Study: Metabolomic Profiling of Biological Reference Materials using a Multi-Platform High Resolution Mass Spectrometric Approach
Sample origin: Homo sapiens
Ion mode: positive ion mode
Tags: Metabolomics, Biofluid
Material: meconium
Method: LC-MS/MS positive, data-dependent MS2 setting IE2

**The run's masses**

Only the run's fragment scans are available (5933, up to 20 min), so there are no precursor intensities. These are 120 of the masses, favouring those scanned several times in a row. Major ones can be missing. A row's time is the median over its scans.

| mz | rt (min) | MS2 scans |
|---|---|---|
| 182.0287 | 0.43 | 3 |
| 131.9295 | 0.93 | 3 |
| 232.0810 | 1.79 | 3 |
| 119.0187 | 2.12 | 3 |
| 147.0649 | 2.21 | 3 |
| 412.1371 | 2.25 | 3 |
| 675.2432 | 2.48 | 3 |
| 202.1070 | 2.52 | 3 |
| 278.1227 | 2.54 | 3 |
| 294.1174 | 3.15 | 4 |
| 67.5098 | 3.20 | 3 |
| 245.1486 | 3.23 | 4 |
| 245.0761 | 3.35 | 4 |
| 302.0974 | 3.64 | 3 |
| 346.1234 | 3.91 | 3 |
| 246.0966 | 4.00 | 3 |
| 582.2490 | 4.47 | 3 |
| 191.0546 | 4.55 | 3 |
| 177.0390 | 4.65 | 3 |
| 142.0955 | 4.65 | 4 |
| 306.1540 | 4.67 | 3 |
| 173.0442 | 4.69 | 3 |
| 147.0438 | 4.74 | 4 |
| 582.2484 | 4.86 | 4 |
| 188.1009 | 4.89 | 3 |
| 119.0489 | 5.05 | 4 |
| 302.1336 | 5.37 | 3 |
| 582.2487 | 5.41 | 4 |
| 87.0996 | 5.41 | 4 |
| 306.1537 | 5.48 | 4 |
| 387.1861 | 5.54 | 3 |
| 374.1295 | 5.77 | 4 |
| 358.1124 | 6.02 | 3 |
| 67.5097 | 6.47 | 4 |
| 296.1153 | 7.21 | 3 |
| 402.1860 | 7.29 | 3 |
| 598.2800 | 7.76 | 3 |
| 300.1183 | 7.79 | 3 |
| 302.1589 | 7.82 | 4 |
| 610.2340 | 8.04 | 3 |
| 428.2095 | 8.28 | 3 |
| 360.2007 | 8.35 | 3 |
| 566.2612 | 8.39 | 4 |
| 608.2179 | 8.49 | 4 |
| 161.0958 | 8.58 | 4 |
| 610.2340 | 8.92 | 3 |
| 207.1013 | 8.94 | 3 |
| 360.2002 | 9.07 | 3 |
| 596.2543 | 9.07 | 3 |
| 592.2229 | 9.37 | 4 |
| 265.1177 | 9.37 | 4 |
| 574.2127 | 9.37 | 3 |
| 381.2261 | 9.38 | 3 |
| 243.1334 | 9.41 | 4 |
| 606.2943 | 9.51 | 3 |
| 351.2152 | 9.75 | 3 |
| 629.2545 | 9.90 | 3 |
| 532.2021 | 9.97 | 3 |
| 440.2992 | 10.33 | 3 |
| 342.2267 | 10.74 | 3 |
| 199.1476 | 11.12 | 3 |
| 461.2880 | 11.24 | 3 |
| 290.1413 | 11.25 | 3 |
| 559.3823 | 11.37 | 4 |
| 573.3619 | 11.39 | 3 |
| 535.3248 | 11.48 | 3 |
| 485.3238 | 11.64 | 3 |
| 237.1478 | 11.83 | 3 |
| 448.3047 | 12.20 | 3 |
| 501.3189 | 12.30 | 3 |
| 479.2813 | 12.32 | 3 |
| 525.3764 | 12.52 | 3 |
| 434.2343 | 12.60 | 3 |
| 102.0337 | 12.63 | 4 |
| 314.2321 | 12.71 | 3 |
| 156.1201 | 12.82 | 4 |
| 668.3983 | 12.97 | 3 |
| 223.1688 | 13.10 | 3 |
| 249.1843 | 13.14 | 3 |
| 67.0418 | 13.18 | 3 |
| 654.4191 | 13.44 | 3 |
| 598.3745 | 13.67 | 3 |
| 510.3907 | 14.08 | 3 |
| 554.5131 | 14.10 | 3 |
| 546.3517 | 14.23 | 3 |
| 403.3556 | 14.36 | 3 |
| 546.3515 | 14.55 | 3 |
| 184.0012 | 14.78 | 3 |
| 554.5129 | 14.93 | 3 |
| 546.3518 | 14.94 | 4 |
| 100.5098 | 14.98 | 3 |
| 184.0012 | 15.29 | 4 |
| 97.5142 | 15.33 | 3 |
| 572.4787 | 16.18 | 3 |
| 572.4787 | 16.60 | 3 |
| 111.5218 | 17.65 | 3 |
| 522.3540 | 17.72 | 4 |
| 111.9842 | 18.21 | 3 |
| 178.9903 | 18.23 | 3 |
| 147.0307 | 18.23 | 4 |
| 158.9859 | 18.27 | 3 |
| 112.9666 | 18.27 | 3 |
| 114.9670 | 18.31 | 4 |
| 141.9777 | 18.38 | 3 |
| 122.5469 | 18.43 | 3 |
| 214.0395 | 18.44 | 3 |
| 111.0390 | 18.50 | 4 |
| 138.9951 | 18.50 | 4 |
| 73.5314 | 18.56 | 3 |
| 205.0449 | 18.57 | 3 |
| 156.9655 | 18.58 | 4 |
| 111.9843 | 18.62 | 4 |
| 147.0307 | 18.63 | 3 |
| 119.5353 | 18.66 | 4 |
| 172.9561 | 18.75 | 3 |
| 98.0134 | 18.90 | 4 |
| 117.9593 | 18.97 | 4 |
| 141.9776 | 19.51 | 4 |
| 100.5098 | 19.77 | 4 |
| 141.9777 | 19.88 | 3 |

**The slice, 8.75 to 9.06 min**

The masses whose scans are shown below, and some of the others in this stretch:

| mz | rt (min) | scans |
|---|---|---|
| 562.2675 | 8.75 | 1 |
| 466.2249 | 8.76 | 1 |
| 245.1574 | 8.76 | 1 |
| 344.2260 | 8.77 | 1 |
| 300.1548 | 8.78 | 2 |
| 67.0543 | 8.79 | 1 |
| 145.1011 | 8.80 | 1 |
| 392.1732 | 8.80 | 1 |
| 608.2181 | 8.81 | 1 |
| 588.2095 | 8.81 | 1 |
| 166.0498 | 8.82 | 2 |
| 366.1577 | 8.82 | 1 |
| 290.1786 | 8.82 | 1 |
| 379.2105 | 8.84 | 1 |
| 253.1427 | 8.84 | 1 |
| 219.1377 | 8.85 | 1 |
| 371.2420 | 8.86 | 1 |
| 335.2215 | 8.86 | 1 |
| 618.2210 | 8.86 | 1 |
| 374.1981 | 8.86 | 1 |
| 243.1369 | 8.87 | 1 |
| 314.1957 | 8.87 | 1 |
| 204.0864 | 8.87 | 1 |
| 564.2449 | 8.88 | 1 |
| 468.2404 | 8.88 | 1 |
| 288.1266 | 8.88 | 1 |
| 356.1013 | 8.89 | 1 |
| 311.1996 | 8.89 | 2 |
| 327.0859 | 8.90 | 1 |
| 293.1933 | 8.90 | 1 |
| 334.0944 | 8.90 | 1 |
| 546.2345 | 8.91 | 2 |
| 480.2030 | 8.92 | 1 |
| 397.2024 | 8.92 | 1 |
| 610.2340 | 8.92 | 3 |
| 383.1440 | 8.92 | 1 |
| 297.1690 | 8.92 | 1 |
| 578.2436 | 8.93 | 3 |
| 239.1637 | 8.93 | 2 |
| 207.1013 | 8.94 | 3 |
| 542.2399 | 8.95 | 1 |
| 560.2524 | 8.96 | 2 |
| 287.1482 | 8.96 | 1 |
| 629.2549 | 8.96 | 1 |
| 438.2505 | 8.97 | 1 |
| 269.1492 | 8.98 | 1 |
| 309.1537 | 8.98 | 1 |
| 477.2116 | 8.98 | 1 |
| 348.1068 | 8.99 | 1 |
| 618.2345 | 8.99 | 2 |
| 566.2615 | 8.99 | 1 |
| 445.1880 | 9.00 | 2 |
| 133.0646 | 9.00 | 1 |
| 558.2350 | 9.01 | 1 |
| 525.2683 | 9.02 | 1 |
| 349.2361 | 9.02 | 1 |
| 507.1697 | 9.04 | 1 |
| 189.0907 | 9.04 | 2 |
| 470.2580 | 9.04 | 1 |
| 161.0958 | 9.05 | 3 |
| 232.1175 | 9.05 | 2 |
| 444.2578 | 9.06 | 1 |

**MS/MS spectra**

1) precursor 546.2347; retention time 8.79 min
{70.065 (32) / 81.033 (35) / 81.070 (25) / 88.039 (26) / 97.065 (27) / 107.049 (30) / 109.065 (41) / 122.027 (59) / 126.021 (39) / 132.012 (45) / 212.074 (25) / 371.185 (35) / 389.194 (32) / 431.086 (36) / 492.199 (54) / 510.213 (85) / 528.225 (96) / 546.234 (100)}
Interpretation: Mass differences fit H2O to 528.225, 2 H2O to 510.213. Fragments with one fitting formula: 109.065 C7H9O+, 107.049 C7H7O+, 97.065 C6H9O+, 88.039 C3H6NO2+, 81.070 C6H9+, 81.033 C5H5O+, 70.065 C4H8N+. Ranked ion formulas (unconfirmed): C32H31F3N3O2+ 0.09. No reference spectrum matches.

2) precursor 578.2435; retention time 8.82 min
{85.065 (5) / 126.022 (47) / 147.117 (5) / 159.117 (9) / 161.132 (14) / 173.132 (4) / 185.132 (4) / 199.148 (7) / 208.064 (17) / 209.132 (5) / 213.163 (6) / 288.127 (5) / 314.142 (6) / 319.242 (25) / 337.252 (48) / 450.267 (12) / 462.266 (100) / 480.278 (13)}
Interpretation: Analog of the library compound (CC(CCC(=O)NCCS(=O)(=O)O)C1CCC2C3C(O)CC4CC(OS(=O)(=O)O)CCC4(C)C3CCC12C); mass difference -2.0157, -H2. Likely C26H43NO9S2, observed as [M+H]+. Likely change: two fewer hydrogens (one more ring or double bond). The formula is firmer than the structure.
Annotated peaks:
- 126.022: C2H8NO3S+
- 147.117: C11H15+
- 159.117: C12H15+
- 161.132: C12H17+
- 173.132: C13H17+
- 185.132: C14H17+
- 199.148: C15H19+
- 208.064: C7H14NO4S+
- 209.132: C16H17+
- 213.163: C16H21+
- 288.127: C13H22NO4S+
- 314.142: C15H24NO4S+
- 319.242: C24H31+
- 337.252: C24H33O+

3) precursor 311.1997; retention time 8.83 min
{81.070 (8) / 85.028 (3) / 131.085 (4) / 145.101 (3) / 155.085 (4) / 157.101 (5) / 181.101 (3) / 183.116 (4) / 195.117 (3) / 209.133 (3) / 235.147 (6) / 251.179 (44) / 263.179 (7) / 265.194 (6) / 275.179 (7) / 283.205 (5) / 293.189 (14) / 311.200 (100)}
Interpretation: The ion is C21H27O2+. Likely class: Steroids and steroid derivatives.
Annotated peaks:
- 81.070: C6H9+
- 85.028: C4H5O2+
- 131.085: C10H11+
- 145.101: C11H13+
- 155.085: C12H11+
- 157.101: C12H13+
- 181.101: C14H13+
- 183.116: C14H15+
- 195.117: C15H15+
- 209.133: C16H17+
- 235.147: C18H19+ (C3H8O2 lost)
- 251.179: C19H23+ (C2H4O2 lost)
- 263.179: C20H23+ (CH4O2 lost)
- 265.194: C20H25+ (CH2O2 lost)
- 275.179: C21H23+ (2 H2O lost)
- 283.205: C20H27O+ (CO lost)
- 293.189: C21H25O+ (H2O lost)
- 311.200: precursor

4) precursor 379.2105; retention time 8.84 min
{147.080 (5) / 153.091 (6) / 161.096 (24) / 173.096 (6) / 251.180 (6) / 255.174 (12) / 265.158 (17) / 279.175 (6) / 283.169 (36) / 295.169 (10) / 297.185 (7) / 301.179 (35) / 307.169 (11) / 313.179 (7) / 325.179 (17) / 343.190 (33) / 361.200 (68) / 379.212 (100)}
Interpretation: C21H31O6+; most likely C21H30O6 as [M+H]+. No structure assigned. Likely class: Steroids and steroid derivatives.
Annotated peaks:
- 147.080: C10H11O+
- 153.091: C9H13O2+
- 161.096: C11H13O+
- 173.096: C12H13O+
- 251.180: C19H23+
- 255.174: C18H23O+
- 265.158: C19H21O+
- 279.175: C20H23O+
- 283.169: C19H23O2+
- 295.169: C20H23O2+
- 297.185: C20H25O2+
- 301.179: C19H25O3+ (C2H6O3 lost)
- 307.169: C21H23O2+
- 313.179: C20H25O3+
- 325.179: C21H25O3+ (3 H2O lost)
- 343.190: C21H27O4+ (2 H2O lost)
- 361.200: C21H29O5+ (H2O lost)
- 379.212: precursor

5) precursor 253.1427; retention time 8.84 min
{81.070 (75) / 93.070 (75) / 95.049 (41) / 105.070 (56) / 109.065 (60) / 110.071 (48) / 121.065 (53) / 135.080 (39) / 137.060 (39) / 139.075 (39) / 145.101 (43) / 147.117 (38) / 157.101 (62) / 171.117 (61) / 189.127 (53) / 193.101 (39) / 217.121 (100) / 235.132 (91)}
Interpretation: The ion is C14H21O4+.
Annotated peaks:
- 81.070: C6H9+
- 93.070: C7H9+
- 95.049: C6H7O+
- 105.070: C8H9+
- 109.065: C7H9O+
- 121.065: C8H9O+
- 135.080: C9H11O+
- 137.060: C8H9O2+
- 139.075: C8H11O2+
- 145.101: C11H13+
- 147.117: C11H15+
- 157.101: C12H13+
- 171.117: C13H15+
- 189.127: C13H17O+ (CH2O2 + H2O lost)
- 217.121: C14H17O2+ (2 H2O lost)
- 235.132: C14H19O3+ (H2O lost)

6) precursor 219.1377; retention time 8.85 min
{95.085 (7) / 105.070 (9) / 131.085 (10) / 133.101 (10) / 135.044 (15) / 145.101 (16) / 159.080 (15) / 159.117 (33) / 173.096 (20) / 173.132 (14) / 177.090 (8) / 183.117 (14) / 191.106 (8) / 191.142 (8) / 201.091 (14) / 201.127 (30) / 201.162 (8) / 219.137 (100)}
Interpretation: The ion is C14H19O2+.
Annotated peaks:
- 95.085: C7H11+
- 105.070: C8H9+
- 131.085: C10H11+ (C4H8O2 lost)
- 133.101: C10H13+ (C4H6O2 lost)
- 135.044: C8H7O2+ (C6H12 lost)
- 145.101: C11H13+ (C3H6O2 lost)
- 159.080: C11H11O+ (C3H8O lost)
- 159.117: C12H15+ (C2H4O2 lost)
- 173.096: C12H13O+ (C2H6O lost)
- 173.132: C13H17+ (CH2O2 lost)
- 177.090: C11H13O2+ (C3H6 lost)
- 183.117: C14H15+ (2 H2O lost)
- 191.106: C12H15O2+ (C2H4 lost)
- 201.127: C14H17O+ (H2O lost)
- 219.137: precursor

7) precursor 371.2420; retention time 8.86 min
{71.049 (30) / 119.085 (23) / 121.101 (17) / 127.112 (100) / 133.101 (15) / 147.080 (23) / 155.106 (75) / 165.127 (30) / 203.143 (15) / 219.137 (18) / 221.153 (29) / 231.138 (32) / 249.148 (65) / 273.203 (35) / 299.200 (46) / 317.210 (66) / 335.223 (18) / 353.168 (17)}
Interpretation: Mass differences fit 3 H2O to 317.210. Fragments with one fitting formula: 165.127 C11H17O+, 155.106 C9H15O2+, 133.101 C10H13+, 127.112 C8H15O+, 121.101 C9H13+, 119.085 C9H11+, 71.049 C4H7O+. No formula scored well. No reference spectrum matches.

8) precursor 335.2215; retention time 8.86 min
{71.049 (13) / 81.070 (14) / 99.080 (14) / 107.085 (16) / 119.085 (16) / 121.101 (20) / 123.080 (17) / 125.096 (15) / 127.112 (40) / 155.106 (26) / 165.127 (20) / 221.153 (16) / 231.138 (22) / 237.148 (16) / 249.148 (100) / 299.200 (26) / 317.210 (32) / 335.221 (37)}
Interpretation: The ion is C20H31O4+.
Annotated peaks:
- 71.049: C4H7O+
- 81.070: C6H9+
- 99.080: C6H11O+
- 107.085: C8H11+
- 119.085: C9H11+
- 121.101: C9H13+
- 123.080: C8H11O+
- 125.096: C8H13O+
- 127.112: C8H15O+
- 155.106: C9H15O2+
- 165.127: C11H17O+
- 221.153: C14H21O2+
- 231.138: C15H19O2+
- 237.148: C14H21O3+ (C6H10O lost)
- 249.148: C15H21O3+ (C5H10O lost)
- 299.200: C20H27O2+ (2 H2O lost)
- 317.210: C20H29O3+ (H2O lost)
- 335.221: precursor

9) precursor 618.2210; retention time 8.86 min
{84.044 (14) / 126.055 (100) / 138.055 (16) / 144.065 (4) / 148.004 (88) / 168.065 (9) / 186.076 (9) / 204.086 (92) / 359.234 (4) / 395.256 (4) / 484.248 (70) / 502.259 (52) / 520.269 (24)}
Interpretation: Ion formula probably C28H36N5O9S+.
Annotated peaks:
- 84.044: C4H6NO+
- 126.055: C6H8NO2+
- 138.055: C7H8NO2+
- 144.065: C6H10NO3+
- 168.065: C8H10NO3+
- 186.076: C8H12NO4+
- 204.086: C8H14NO5+
- 359.234: C21H31N2O3+
- 484.248: C26H36N4O3S+•
Possible structures for C28H35N5O9S [M+H]+ (probability):
- CC(=O)NC1C(O)C(O)C(CO)OC1n1cc(CN(C(C(=O)O)C(C)C)S(=O)(=O)c2ccc(-c3ccccc3)cc2)nn1 (16%)
- none of these (84%)

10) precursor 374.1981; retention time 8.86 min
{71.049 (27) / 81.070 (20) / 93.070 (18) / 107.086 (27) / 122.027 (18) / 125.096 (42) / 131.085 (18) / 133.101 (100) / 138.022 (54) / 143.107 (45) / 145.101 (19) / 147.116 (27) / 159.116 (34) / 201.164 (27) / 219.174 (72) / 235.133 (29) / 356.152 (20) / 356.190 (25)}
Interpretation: Ranked ion formulas (unconfirmed): C18H32NO5S+ 0.87. If right, neutral C18H31NO5S, [M+H]+. Assuming C18H32NO5S+: assigned product ions: 235.133 C14H19O3+, 219.174 C15H23O+, 201.164 C15H21+, 159.116 C12H15+, 147.116 C11H15+, 145.101 C11H13+, 143.107 C8H15O2+, 138.022 C3H8NO3S+, 133.101 C10H13+, 131.085 C10H11+, 125.096 C8H13O+, 122.027 C3H8NO2S+, 107.086 C8H11+, 93.070 C7H9+, 81.070 C6H9+, 71.049 C4H7O+. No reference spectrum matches.

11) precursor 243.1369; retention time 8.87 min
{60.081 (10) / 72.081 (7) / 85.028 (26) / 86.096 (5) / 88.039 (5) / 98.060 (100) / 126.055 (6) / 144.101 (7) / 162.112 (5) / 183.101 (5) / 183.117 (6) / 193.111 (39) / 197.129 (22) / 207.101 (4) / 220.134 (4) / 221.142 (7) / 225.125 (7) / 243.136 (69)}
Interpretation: Fragments with one fitting formula: 86.096 C5H12N+, 85.028 C4H5O2+, 72.081 C4H10N+, 60.081 C3H10N+. No formula scored well. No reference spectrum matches.

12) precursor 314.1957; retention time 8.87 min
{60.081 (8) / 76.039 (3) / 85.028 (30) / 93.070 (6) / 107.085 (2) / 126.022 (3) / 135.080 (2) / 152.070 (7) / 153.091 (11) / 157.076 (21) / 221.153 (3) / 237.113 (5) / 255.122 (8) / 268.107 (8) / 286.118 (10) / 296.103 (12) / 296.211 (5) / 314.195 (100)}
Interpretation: [M+H]+ of CAR 9:2;O, C16H27NO5 (rule-based lipid annotation).
Annotated peaks:
- 60.081: C3H10N+
- 76.039: C2H6NO2+
- 85.028: C4H5O2+
- 93.070: C7H9+
- 107.085: C8H11+
- 135.080: C9H11O+
- 152.070: C8H10NO2+
- 153.091: C9H13O2+
- 221.153: C14H21O2+ (C2H7NO3 lost)
- 237.113: C13H17O4+
- 255.122: C13H19O5+ (C3H9N lost)
- 314.195: precursor

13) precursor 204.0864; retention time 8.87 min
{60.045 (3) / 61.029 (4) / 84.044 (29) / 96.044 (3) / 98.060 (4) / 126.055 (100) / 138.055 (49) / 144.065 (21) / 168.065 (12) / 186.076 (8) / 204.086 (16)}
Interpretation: The ion is C8H14NO5+. Likely class: Organooxygen compounds.
Annotated peaks:
- 84.044: C4H6NO+
- 98.060: C5H8NO+
- 126.055: C6H8NO2+ (C2H6O3 lost)
- 138.055: C7H8NO2+
- 144.065: C6H10NO3+ (C2H4O2 lost)
- 168.065: C8H10NO3+ (2 H2O lost)
- 186.076: C8H12NO4+ (H2O lost)
- 204.086: precursor

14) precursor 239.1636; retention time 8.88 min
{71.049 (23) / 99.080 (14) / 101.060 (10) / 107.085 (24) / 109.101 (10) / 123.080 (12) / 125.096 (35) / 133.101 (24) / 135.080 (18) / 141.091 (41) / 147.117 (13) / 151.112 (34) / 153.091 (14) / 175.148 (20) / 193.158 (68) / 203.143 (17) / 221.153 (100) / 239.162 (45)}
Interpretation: The ion is C14H23O3+.
Annotated peaks:
- 71.049: C4H7O+
- 99.080: C6H11O+
- 101.060: C5H9O2+
- 107.085: C8H11+
- 109.101: C8H13+
- 123.080: C8H11O+
- 125.096: C8H13O+
- 133.101: C10H13+
- 135.080: C9H11O+
- 141.091: C8H13O2+ (C6H10O lost)
- 147.117: C11H15+ (C3H8O3 lost)
- 151.112: C10H15O+ (C4H8O2 lost)
- 153.091: C9H13O2+ (C5H10O lost)
- 175.148: C13H19+ (CH2O2 + H2O lost)
- 193.158: C13H21O+ (CH2O2 lost)
- 203.143: C14H19O+ (2 H2O lost)
- 221.153: C14H21O2+ (H2O lost)
- 239.162: precursor

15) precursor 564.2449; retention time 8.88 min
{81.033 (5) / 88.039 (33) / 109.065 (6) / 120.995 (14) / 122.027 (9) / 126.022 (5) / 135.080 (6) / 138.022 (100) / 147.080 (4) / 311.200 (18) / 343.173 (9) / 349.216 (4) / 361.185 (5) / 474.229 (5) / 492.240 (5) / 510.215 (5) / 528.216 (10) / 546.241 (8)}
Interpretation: Fragments with one fitting formula: 135.080 C9H11O+, 109.065 C7H9O+, 88.039 C3H6NO2+. No formula scored well. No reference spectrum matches.

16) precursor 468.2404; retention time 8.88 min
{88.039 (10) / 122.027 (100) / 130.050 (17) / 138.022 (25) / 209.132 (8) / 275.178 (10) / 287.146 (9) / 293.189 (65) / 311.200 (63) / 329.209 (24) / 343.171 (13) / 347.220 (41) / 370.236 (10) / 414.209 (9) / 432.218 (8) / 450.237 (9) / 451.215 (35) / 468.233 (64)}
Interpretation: Mass differences fit NH3 to 451.215. Fragments with one fitting formula: 130.050 C5H8NO3+, 88.039 C3H6NO2+. No formula scored well. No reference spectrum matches.

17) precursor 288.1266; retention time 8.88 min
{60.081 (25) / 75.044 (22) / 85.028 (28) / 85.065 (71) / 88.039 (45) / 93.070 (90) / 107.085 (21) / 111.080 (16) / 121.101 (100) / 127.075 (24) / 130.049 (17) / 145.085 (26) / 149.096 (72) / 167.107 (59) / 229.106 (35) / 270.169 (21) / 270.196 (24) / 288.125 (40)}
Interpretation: Ranked ion formulas (unconfirmed): C13H22NO4S+ 0.64. If right, neutral C13H21NO4S, [M+H]+. Assuming C13H22NO4S+: peaks explained: 167.107 C10H15O2+, 149.096 C10H13O+, 145.085 C7H13O3+, 130.049 C5H8NO3+, 127.075 C7H11O2+, 121.101 C9H13+, 111.080 C7H11O+, 107.085 C8H11+, 93.070 C7H9+, 88.039 C3H6NO2+, 85.065 C5H9O+, 85.028 C4H5O2+, 75.044 C3H7O2+, 60.081 C3H10N+. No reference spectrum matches.

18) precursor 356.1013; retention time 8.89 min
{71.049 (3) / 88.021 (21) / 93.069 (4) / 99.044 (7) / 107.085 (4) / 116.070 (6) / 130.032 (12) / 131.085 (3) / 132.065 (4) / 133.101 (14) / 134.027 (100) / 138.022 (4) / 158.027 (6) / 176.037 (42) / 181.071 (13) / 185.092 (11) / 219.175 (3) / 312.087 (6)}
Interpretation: Mass differences fit C6H12O6 to 176.037. Fragments with one fitting formula: 133.101 C10H13+, 116.070 C5H10NO2+, 99.044 C5H7O2+. No formula scored well. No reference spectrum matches.

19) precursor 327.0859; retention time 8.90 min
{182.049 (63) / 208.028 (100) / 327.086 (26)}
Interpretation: Ion formula probably C11H15N6O4S+.
Annotated peaks:
- 182.049: C6H8N5S+
- 208.028: C7H6N5OS+
- 327.086: precursor
Possible structures for C11H14N6O4S [M+H]+ (probability):
- CSc1nc(NC(=O)NC(C(=O)O)C(C)O)c2[nH]cnc2n1 (22%)
- none of these (78%)

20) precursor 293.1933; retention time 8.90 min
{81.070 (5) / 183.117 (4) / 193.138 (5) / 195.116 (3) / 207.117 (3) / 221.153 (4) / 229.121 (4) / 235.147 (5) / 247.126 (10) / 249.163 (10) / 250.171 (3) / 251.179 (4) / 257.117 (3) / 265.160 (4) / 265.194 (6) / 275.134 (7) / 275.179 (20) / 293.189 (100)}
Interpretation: Fragments with one fitting formula: 81.070 C6H9+. No formula scored well. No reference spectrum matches.

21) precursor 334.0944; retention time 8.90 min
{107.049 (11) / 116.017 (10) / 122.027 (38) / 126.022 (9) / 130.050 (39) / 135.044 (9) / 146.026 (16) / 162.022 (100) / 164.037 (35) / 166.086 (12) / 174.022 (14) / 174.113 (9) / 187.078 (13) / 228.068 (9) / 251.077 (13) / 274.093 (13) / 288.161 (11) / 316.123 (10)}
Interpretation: C13H20NO7S+; most likely C13H19NO7S as [M+H]+. No structure assigned. Likely class: Carboxylic acids and derivatives.
Annotated peaks:
- 107.049: C7H7O+
- 116.017: C4H6NOS+
- 122.027: C3H8NO2S+
- 126.022: C2H8NO3S+
- 130.050: C5H8NO3+
- 135.044: C8H7O2+
- 146.026: C5H8NO2S+
- 162.022: C5H8NO3S+
- 164.037: C5H10NO3S+
- 166.086: C9H12NO2+
- 174.022: C6H8NO3S+
- 174.113: C8H16NO3+
- 187.078: C9H15O2S+
- 228.068: C10H14NO3S+

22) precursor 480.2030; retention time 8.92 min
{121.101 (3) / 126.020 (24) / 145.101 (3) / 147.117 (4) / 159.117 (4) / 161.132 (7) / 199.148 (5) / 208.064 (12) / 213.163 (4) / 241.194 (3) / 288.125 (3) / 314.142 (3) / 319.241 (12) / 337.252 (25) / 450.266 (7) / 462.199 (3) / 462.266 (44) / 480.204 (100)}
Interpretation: Fragments with one fitting formula: 161.132 C12H17+, 159.117 C12H15+, 147.117 C11H15+, 145.101 C11H13+, 121.101 C9H13+. No formula scored well. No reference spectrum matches.

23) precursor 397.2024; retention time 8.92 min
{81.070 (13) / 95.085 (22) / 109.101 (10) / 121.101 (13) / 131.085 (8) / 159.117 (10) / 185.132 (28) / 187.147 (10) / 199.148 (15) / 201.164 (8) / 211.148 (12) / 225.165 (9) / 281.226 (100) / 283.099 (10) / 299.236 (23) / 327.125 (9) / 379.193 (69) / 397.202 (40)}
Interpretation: C21H33O5S+; most likely C21H32O5S as [M+H]+. No structure assigned. Likely class: Steroids and steroid derivatives.
Annotated peaks:
- 81.070: C6H9+
- 95.085: C7H11+
- 109.101: C8H13+
- 121.101: C9H13+
- 131.085: C10H11+
- 159.117: C12H15+
- 185.132: C14H17+
- 187.147: C14H19+
- 199.148: C15H19+
- 201.164: C15H21+
- 211.148: C16H19+
- 283.099: C14H19O4S+
- 299.236: C21H31O+ (H2O4S lost)
- 327.125: C16H23O5S+ (C5H10 lost)
- 379.193: C21H31O4S+ (H2O lost)
- 397.202: precursor
Possible structures for C21H32O5S [M+H]+ (probability):
- CC(=O)C1=CCC2C3CCC4CC(OS(=O)(=O)O)CCC4(C)C3CCC12C (in silico) (9%)
- CC(=O)C1CCC2C3CC=C4CCCC(OS(=O)(=O)O)C4(C)C3CCC12C (3%)
- none of these (88%)

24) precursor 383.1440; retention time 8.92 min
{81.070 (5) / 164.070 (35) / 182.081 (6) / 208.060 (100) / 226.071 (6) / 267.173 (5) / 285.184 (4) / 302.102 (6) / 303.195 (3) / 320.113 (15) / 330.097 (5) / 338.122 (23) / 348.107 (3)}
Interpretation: Ion formula probably C17H23N2O8+.
Annotated peaks:
- 81.070: C6H9+
- 164.070: C9H10NO2+
- 182.081: C9H12NO3+
- 208.060: C10H10NO4+
- 226.071: C10H12NO5+
- 302.102: C16H16NO5+
- 320.113: C16H18NO6+ (CH5NO2 lost)
- 330.097: C17H16NO6+ (2 H2O + NH3 lost)
- 338.122: C16H20NO7+ (CH3NO lost)

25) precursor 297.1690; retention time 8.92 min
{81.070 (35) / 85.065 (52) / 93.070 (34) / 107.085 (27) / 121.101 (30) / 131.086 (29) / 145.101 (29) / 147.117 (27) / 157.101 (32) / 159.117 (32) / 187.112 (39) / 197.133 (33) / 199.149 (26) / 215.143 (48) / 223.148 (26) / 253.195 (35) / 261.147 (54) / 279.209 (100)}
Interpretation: Mass differences fit 2 H2O to 261.147. Fragments with one fitting formula: 159.117 C12H15+, 147.117 C11H15+, 145.101 C11H13+, 131.086 C10H11+, 121.101 C9H13+, 107.085 C8H11+, 93.070 C7H9+, 85.065 C5H9O+, 81.070 C6H9+. No formula scored well. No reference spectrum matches.

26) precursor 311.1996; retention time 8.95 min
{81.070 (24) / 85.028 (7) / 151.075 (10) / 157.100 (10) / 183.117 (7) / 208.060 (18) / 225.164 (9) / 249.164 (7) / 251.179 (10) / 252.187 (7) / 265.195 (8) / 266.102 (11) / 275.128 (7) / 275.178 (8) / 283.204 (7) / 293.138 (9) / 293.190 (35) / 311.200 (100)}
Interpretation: Mass differences fit H2O to 293.190, 2 H2O to 275.178, CH2O2 to 265.195, C2H4O2 to 251.179. Fragments with one fitting formula: 157.100 C12H13+, 85.028 C4H5O2+, 81.070 C6H9+. No formula scored well. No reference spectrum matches.

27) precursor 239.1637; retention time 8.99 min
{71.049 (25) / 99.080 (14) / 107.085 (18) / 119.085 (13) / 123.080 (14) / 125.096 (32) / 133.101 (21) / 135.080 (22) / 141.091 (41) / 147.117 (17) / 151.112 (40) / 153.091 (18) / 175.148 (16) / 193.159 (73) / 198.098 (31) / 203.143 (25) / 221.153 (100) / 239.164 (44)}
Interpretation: C14H23O3+; most likely C14H22O3 as [M+H]+. No structure assigned.
Annotated peaks:
- 71.049: C4H7O+
- 99.080: C6H11O+
- 107.085: C8H11+
- 119.085: C9H11+
- 123.080: C8H11O+
- 125.096: C8H13O+
- 133.101: C10H13+
- 135.080: C9H11O+
- 141.091: C8H13O2+ (C6H10O lost)
- 147.117: C11H15+ (C3H8O3 lost)
- 151.112: C10H15O+ (C4H8O2 lost)
- 153.091: C9H13O2+ (C5H10O lost)
- 175.148: C13H19+ (CH2O2 + H2O lost)
- 193.159: C13H21O+ (CH2O2 lost)
- 203.143: C14H19O+ (2 H2O lost)
- 221.153: C14H21O2+ (H2O lost)
- 239.164: precursor

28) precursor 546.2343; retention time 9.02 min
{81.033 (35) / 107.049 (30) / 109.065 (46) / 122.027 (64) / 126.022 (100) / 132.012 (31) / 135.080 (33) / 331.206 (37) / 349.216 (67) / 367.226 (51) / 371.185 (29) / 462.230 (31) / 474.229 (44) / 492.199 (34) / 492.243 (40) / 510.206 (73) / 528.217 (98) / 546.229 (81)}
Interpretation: Fragments with one fitting formula: 135.080 C9H11O+, 109.065 C7H9O+, 107.049 C7H7O+, 81.033 C5H5O+. No formula scored well. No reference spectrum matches.

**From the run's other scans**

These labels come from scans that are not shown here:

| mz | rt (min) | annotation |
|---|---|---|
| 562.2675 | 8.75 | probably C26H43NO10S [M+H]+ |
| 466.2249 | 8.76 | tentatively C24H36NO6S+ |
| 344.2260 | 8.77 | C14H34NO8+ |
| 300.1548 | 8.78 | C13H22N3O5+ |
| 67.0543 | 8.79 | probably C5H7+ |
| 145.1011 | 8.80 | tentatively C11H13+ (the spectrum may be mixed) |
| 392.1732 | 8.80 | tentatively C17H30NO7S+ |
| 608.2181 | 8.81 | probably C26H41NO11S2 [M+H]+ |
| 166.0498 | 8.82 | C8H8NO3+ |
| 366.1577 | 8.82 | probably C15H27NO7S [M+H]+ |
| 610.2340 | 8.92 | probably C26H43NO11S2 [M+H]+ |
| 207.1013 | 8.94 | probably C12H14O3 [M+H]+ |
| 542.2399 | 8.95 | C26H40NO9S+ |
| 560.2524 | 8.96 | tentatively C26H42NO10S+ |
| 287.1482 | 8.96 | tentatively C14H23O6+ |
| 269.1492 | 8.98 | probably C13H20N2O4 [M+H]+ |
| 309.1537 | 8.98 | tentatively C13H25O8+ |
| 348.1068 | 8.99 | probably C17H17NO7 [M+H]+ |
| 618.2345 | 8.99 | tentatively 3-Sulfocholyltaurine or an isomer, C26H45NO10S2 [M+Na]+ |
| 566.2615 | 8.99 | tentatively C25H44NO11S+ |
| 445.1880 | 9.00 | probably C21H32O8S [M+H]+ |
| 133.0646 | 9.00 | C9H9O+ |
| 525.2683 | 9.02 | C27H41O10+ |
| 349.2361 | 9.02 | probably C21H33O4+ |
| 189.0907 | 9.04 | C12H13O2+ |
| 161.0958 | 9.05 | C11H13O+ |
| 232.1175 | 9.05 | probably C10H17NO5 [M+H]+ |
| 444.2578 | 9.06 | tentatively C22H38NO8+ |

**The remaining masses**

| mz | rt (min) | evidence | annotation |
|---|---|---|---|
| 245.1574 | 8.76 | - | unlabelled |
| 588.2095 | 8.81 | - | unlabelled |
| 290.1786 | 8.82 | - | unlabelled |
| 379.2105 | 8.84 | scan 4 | probably C21H30O6 [M+H]+ |
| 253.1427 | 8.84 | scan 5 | C14H21O4+ |
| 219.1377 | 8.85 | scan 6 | C14H19O2+ |
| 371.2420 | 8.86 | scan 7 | unlabelled |
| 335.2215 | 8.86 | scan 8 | C20H31O4+ |
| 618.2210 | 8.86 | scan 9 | tentatively C28H36N5O9S+ |
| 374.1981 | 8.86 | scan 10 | unlabelled |
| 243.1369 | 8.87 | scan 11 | unlabelled |
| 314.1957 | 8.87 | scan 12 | CAR 9:2;O, C16H27NO5 [M+H]+ |
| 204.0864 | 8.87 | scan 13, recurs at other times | C8H14NO5+ (perhaps background, or a peak's tail) |
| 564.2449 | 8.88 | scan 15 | unlabelled |
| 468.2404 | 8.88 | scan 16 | unlabelled |
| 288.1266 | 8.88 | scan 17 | unlabelled |
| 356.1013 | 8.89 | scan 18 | unlabelled |
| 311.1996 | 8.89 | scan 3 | C21H27O2+ |
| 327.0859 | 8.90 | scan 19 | tentatively C11H15N6O4S+ |
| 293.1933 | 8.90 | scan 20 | unlabelled |
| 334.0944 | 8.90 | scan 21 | probably C13H19NO7S [M+H]+ |
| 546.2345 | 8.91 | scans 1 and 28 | unlabelled |
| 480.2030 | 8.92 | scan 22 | unlabelled |
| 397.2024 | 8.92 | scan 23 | probably C21H32O5S [M+H]+ |
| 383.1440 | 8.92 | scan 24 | tentatively C17H23N2O8+ |
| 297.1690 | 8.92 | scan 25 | unlabelled |
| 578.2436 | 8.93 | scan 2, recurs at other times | probably C26H43NO9S2 [M+H]+ (perhaps background, or a peak's tail) |
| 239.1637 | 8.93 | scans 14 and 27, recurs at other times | probably C14H22O3 [M+H]+ (perhaps background, or a peak's tail) |
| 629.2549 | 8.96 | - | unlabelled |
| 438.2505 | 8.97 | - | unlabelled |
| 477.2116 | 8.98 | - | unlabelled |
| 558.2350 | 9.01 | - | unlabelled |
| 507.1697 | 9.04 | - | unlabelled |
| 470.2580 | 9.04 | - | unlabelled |